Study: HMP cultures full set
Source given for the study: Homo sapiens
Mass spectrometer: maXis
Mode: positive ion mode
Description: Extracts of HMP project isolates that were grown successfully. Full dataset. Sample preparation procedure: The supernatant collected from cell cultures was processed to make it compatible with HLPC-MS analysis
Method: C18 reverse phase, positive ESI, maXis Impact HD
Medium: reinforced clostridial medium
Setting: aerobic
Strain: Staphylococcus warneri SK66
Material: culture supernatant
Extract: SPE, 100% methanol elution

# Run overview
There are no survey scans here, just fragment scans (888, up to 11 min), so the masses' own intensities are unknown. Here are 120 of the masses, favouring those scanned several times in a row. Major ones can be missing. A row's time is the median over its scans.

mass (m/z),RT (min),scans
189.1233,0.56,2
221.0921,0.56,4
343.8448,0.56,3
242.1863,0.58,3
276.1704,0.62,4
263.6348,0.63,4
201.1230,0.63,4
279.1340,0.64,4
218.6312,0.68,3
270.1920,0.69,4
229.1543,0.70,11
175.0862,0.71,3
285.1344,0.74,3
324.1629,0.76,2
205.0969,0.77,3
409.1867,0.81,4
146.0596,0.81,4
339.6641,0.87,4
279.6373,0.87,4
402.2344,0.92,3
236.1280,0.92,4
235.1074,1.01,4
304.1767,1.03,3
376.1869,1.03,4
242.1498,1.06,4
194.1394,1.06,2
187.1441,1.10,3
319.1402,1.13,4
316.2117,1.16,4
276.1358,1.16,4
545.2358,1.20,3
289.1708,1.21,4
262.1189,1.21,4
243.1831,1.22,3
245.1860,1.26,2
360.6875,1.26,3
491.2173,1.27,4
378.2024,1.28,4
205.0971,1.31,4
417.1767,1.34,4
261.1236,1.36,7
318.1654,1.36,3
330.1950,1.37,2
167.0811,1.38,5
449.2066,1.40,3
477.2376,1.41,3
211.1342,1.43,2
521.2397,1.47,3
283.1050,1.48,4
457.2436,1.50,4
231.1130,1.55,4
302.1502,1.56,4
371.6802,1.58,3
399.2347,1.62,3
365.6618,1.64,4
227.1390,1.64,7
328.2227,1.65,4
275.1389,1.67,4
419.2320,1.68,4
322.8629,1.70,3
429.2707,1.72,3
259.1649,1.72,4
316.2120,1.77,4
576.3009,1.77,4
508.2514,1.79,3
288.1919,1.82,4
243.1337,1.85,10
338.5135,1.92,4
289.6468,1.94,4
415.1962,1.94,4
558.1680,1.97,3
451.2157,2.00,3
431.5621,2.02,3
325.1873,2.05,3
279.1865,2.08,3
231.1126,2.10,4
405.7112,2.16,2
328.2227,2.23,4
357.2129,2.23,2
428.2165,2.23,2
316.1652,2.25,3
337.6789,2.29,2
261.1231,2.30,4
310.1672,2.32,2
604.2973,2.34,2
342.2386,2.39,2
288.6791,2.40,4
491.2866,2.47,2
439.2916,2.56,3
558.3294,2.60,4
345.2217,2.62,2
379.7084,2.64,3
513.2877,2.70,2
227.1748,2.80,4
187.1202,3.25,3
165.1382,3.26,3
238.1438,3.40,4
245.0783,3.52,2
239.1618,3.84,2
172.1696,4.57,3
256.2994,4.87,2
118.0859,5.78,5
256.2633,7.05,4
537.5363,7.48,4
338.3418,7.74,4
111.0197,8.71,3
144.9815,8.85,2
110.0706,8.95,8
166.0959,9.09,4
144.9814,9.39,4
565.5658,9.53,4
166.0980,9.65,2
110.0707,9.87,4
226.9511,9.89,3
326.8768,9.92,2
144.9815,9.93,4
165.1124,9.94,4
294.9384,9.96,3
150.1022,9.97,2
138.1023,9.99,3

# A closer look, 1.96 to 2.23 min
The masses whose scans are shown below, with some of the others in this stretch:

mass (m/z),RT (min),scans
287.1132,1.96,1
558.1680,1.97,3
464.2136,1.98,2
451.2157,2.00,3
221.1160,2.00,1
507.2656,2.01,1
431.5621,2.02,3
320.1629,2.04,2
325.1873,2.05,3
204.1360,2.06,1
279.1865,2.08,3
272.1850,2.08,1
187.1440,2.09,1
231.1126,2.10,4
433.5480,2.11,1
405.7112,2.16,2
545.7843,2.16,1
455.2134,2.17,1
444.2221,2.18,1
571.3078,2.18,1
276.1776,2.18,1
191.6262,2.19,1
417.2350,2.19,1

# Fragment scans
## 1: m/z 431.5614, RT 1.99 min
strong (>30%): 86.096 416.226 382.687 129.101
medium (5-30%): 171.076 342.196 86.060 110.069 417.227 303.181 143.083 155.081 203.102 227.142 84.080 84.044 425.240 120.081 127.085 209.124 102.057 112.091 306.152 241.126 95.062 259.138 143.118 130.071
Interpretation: Fragments with one fitting formula: 171.076 C7H11N2O3+, 155.081 C7H11N2O2+, 143.118 C7H15N2O+, 129.101 C6H13N2O+, 86.096 C5H12N+, 86.060 C4H8NO+, 84.080 C5H10N+, 84.044 C4H6NO+. Commonly read as 86.096 (leucine or isoleucine immonium), 84.080 (lysine or pipecolate immonium), 84.044 (glutamate or glutamine fragment), though other structures fit. No confident formula. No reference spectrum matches.

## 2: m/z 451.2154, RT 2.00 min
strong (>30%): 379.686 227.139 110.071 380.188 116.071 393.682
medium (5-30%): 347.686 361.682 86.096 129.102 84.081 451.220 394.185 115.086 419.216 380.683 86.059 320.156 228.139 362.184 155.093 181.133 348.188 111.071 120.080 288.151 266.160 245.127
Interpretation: Fragments with one fitting formula: 129.102 C6H13N2O+, 115.086 C5H11N2O+, 110.071 C5H8N3+, 86.096 C5H12N+, 84.081 C5H10N+. Commonly read as 110.071 (histidine immonium), 86.096 (leucine or isoleucine immonium), 84.081 (lysine or pipecolate immonium), though other structures fit. No confident formula. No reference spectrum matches.

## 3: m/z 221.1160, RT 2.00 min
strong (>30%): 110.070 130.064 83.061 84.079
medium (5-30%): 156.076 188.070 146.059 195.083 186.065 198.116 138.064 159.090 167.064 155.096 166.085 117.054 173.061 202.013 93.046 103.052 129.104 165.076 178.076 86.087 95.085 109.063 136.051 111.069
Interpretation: Fragments with one fitting formula: 156.076 C6H10N3O2+, 117.054 C5H9O3+, 95.085 C7H11+. No confident formula. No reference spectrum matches.

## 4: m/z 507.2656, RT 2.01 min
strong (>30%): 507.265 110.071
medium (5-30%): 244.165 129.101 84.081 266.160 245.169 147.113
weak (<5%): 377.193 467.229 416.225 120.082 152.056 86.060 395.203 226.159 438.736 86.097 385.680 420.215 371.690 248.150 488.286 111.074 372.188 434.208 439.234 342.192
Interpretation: Fragments with one fitting formula: 110.071 C5H8N3+, 86.060 C4H8NO+, 84.081 C5H10N+. Commonly read as 110.071 (histidine immonium), 84.081 (lysine or pipecolate immonium), though other structures fit. No confident formula. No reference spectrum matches.

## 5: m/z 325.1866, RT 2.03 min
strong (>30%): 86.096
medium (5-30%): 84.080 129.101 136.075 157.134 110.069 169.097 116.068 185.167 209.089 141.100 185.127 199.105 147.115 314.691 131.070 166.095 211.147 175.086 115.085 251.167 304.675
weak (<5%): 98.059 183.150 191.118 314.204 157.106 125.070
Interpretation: Fragments with one fitting formula: 169.097 C8H13N2O2+, 136.075 C8H10NO+, 131.070 C6H11O3+, 86.096 C5H12N+. Commonly read as 86.096 (leucine or isoleucine immonium), though other structures fit. No confident formula. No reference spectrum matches.

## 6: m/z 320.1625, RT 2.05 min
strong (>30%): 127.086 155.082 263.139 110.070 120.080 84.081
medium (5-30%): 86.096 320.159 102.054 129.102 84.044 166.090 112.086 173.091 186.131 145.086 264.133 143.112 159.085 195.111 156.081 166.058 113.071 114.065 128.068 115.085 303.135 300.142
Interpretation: Likely formula C13H25N3O4S ([M+H]+, ion C13H26N3O4S+). A better scan would help confirm this. (p = 0.74).
Fragment ions: 320.159 C13H26N3O4S+ (precursor) | 186.131 C10H20NS+ | 173.091 C7H13N2O3+ | 155.082 C7H11N2O2+ | 145.086 C7H13O3+ | 129.102 C6H13N2O+ | 127.086 C6H11N2O+ | 115.085 C5H11N2O+ | 114.065 C4H8N3O+ | 113.071 C5H9N2O+ | 112.086 C5H10N3+ | 110.070 C5H8N3+ | 102.054 C4H8NO2+ | 86.096 C5H12N+ | 84.081 C5H10N+ | 84.044 C4H6NO+

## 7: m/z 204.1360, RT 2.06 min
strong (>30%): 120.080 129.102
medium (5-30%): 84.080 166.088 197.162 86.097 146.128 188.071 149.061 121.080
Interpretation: No confident formula. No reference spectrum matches.

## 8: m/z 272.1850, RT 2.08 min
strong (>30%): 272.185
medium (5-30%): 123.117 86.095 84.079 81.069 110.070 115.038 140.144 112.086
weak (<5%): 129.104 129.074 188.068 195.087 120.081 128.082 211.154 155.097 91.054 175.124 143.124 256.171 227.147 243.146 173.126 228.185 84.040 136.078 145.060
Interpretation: Best ion formula, uncertain: C14H26NO4+.

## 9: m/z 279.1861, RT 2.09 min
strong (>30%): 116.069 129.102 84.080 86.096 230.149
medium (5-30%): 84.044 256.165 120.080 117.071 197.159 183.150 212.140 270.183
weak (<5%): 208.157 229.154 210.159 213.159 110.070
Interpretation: Best ion formula, uncertain: C19H23N2+. A better scan would help confirm this. Some main peaks are unassigned, so the spectrum may be mixed.

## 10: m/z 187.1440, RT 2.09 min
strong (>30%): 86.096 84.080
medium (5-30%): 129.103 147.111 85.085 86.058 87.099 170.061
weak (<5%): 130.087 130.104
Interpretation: Likely formula C9H18N2O2 ([M+H]+, ion C9H19N2O2+). A better scan would help confirm this. (p = 0.71).
Fragment ions: 129.103 C6H13N2O+ (C3H6O lost) | 86.096 C5H12N+ | 84.080 C5H10N+

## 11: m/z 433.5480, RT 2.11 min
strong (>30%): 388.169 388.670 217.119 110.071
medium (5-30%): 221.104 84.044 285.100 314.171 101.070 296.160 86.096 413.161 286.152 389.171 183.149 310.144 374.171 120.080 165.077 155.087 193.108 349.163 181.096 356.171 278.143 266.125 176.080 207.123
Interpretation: Fragments with one fitting formula: 110.071 C5H8N3+, 101.070 C4H9N2O+, 86.096 C5H12N+, 84.044 C4H6NO+. Commonly read as 110.071 (histidine immonium), 86.096 (leucine or isoleucine immonium), 84.044 (glutamate or glutamine fragment), though other structures fit. No confident formula. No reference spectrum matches.

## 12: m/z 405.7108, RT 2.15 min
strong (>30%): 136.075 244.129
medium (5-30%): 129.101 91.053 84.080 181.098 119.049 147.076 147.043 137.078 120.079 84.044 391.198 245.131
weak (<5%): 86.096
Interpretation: Fragments with one fitting formula: 147.076 C5H11N2O3+, 136.075 C8H10NO+, 84.080 C5H10N+, 84.044 C4H6NO+. Commonly read as 136.075 (tyrosine immonium), though other structures fit. No confident formula. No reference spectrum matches.

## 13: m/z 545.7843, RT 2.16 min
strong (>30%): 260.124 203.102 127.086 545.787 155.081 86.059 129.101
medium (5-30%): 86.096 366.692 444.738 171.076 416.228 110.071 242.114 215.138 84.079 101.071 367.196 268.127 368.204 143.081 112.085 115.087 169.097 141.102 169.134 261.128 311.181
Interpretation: Fragments with one fitting formula: 171.076 C7H11N2O3+, 155.081 C7H11N2O2+, 143.081 C6H11N2O2+, 141.102 C7H13N2O+, 129.101 C6H13N2O+, 127.086 C6H11N2O+, 110.071 C5H8N3+, 101.071 C4H9N2O+, 86.096 C5H12N+. Commonly read as 110.071 (histidine immonium), 86.096 (leucine or isoleucine immonium), though other structures fit. No confident formula. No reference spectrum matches.

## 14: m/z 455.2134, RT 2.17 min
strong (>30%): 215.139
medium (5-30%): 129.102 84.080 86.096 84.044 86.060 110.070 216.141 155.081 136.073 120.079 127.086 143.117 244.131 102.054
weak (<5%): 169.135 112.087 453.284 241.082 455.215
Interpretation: Likely formula C20H30N4O8 ([M+H]+, ion C20H31N4O8+). (p = 0.78).
Fragment ions: 455.215 C20H31N4O8+ (precursor) | 241.082 C10H13N2O5+ | 215.139 C10H19N2O3+ | 155.081 C7H11N2O2+ | 143.117 C7H15N2O+ | 129.102 C6H13N2O+ | 127.086 C6H11N2O+ | 112.087 C5H10N3+ | 110.070 C5H8N3+ | 86.096 C5H12N+ | 86.060 C4H8NO+ | 84.080 C5H10N+ | 84.044 C4H6NO+

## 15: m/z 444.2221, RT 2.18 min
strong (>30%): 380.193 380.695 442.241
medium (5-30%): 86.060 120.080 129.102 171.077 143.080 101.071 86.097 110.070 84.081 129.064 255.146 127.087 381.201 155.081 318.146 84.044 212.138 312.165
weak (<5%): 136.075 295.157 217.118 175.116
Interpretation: Fragments with one fitting formula: 155.081 C7H11N2O2+, 129.102 C6H13N2O+, 127.087 C6H11N2O+, 110.070 C5H8N3+, 101.071 C4H9N2O+, 86.097 C5H12N+, 86.060 C4H8NO+, 84.081 C5H10N+, 84.044 C4H6NO+. No confident formula. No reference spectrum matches.

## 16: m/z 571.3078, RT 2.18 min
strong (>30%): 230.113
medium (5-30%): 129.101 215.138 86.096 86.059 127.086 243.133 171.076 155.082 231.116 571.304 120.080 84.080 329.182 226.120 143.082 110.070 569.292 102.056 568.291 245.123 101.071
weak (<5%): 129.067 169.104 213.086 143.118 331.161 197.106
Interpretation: Best ion formula, uncertain: C25H43N6O9+. (p = 0.57).
Fragment ions: 571.304 C25H43N6O9+ (precursor) | 245.123 C9H17N4O4+ | 243.133 C11H19N2O4+ | 230.113 C9H16N3O4+ | 215.138 C10H19N2O3+ | 213.086 C9H13N2O4+ | 197.106 C13H13N2+ | 171.076 C7H11N2O3+ | 155.082 C7H11N2O2+ | 143.082 C6H11N2O2+ | 129.101 C6H13N2O+ | 127.086 C6H11N2O+ | 110.070 C5H8N3+ | 102.056 C4H8NO2+ | 101.071 C4H9N2O+ | 86.096 C5H12N+ | 84.080 C5H10N+
Structure candidates for C25H42N6O9 [M+H]+, most likely first: 29% CCC(C)C(NC(=O)C(N)CCC(=O)O)C(=O)NC(C(=O)N1CCCC1C(=O)NC(CC(N)=O)C(=O)O)C(C)C | 71% none of these

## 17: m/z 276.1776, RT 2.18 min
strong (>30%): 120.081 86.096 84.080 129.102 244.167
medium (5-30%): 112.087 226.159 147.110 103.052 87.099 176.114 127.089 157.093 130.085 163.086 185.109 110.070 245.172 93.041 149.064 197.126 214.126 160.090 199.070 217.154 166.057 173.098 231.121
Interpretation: Fragments with one fitting formula: 129.102 C6H13N2O+, 110.070 C5H8N3+, 86.096 C5H12N+. Commonly read as 86.096 (leucine or isoleucine immonium), though other structures fit. No confident formula. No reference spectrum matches.

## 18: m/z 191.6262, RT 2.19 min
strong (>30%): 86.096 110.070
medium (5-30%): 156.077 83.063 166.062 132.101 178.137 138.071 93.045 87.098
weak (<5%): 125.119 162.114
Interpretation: No confident formula. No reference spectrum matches.

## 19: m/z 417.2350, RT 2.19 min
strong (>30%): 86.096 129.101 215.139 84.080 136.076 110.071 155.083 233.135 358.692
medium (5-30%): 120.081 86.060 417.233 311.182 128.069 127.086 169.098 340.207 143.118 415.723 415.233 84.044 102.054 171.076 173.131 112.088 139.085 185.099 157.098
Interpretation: Fragments with one fitting formula: 173.131 C13H17+, 171.076 C7H11N2O3+, 143.118 C7H15N2O+, 129.101 C6H13N2O+, 127.086 C6H11N2O+, 110.071 C5H8N3+, 102.054 C4H8NO2+, 86.096 C5H12N+, 86.060 C4H8NO+, 84.080 C5H10N+, 84.044 C4H6NO+. Commonly read as 110.071 (histidine immonium), 86.096 (leucine or isoleucine immonium), 84.080 (lysine or pipecolate immonium), though other structures fit. No confident formula. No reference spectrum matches.

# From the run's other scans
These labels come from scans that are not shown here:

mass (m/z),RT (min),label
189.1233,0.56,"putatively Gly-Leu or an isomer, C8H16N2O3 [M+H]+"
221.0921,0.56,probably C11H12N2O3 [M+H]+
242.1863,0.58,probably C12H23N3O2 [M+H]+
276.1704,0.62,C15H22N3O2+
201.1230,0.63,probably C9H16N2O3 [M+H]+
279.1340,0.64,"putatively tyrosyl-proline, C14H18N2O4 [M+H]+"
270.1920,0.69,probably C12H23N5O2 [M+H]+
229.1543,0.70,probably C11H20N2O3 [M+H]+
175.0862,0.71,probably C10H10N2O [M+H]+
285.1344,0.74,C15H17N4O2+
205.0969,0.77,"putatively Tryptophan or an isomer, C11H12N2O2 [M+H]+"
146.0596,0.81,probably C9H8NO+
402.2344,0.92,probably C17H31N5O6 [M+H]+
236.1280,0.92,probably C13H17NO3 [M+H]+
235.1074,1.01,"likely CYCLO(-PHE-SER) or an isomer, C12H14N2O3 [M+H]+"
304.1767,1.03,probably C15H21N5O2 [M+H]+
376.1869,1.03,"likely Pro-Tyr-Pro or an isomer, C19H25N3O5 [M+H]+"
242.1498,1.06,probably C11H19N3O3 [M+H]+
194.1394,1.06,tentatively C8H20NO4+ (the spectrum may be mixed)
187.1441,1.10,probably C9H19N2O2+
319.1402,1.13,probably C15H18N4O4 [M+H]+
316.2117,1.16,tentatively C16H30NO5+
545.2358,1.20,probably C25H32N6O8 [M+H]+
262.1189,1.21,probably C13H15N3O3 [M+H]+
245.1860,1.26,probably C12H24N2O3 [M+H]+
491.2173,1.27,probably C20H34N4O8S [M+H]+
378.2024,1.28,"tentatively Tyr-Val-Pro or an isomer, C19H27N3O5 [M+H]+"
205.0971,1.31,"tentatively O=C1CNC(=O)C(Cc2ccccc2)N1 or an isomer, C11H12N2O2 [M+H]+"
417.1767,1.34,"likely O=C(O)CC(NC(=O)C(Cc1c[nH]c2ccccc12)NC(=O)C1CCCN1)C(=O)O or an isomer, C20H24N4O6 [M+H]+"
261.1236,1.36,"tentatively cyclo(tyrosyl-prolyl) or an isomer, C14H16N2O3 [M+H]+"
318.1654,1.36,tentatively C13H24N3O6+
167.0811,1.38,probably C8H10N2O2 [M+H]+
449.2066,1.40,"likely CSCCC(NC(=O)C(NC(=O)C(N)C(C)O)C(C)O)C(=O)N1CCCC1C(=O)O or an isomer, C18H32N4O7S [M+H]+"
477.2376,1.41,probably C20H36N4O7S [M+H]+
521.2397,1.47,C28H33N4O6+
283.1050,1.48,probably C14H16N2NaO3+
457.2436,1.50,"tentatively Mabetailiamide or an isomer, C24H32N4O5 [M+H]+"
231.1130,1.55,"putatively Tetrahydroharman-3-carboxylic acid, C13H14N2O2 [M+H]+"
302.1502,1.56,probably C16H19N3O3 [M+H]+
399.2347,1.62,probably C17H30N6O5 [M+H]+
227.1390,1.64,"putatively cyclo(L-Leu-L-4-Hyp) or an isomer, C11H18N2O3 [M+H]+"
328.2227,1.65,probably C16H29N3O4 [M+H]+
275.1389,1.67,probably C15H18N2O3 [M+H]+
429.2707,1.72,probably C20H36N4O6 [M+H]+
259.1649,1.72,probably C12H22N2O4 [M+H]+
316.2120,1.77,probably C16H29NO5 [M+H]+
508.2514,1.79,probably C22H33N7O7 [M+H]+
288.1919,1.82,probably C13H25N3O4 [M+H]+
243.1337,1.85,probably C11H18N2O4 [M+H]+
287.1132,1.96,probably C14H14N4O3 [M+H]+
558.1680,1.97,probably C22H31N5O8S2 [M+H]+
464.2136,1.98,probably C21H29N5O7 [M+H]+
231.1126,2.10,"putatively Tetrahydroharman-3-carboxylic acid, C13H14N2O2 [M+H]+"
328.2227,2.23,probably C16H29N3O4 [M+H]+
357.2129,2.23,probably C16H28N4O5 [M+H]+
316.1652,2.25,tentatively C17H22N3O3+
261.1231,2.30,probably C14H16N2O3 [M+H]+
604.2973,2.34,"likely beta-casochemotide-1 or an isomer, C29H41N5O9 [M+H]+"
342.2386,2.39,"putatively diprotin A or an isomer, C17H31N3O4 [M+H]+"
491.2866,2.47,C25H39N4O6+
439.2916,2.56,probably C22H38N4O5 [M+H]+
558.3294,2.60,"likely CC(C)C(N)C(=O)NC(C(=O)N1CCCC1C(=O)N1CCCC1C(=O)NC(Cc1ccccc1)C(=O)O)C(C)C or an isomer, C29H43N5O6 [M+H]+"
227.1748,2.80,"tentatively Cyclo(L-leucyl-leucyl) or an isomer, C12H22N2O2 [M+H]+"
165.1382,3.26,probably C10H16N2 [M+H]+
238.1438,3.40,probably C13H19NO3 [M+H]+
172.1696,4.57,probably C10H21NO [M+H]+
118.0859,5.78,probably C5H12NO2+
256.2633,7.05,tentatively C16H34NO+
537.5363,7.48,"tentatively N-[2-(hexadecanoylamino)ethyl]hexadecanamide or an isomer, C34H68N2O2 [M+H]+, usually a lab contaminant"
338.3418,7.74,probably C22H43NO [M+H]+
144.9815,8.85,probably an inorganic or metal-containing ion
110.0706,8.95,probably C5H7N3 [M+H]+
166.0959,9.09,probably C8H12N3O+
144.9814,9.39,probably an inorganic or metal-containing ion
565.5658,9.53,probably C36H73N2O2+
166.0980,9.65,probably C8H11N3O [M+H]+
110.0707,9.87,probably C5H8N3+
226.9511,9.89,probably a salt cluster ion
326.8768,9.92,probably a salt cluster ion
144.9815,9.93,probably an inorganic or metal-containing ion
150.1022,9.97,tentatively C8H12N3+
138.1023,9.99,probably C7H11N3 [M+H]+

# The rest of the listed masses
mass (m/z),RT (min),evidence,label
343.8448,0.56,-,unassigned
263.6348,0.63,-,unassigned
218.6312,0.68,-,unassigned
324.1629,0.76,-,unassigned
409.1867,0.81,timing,probably [2M+H]+ of the molecule that gives 205.0969 (putatively Tryptophan or an isomer)
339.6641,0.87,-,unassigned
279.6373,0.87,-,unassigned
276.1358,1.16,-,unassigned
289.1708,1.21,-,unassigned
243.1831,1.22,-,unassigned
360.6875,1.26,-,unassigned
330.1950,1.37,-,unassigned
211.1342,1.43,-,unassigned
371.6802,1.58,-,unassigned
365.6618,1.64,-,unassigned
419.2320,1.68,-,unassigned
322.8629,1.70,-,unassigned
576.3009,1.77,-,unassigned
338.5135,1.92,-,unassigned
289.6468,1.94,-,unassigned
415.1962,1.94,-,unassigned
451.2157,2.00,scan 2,unassigned
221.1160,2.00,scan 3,unassigned
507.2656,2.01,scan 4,unassigned
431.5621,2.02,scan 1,unassigned
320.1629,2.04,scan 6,probably C13H25N3O4S [M+H]+
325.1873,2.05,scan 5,unassigned
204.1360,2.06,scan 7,unassigned
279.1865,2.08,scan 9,tentatively C19H23N2+ (the spectrum may be mixed)
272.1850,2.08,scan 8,tentatively C14H26NO4+
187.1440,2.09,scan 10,probably C9H18N2O2 [M+H]+
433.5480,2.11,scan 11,unassigned
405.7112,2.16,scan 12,unassigned
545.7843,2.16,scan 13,unassigned
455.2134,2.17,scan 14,probably C20H30N4O8 [M+H]+
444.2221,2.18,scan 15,unassigned
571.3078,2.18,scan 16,tentatively C25H43N6O9+
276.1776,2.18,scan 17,unassigned
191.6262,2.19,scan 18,unassigned
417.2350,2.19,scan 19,unassigned
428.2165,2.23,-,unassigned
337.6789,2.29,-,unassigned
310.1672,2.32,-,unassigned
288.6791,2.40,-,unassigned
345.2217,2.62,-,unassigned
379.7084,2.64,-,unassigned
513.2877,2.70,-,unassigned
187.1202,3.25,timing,probably [M+Na]+ of the molecule that gives 165.1382 (C10H16N2)
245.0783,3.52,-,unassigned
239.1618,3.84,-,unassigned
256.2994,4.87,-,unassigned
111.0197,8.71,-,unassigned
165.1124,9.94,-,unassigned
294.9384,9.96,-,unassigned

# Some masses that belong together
- At 0.77 min, 2 masses probably come from one molecule, putatively Tryptophan or an isomer (C11H12N2O2): 205.0969 [M+H]+ and 409.1867 [2M+H]+.
- At 3.26 min, 2 masses probably come from one molecule, C10H16N2: 165.1382 [M+H]+ and 187.1202 [M+Na]+.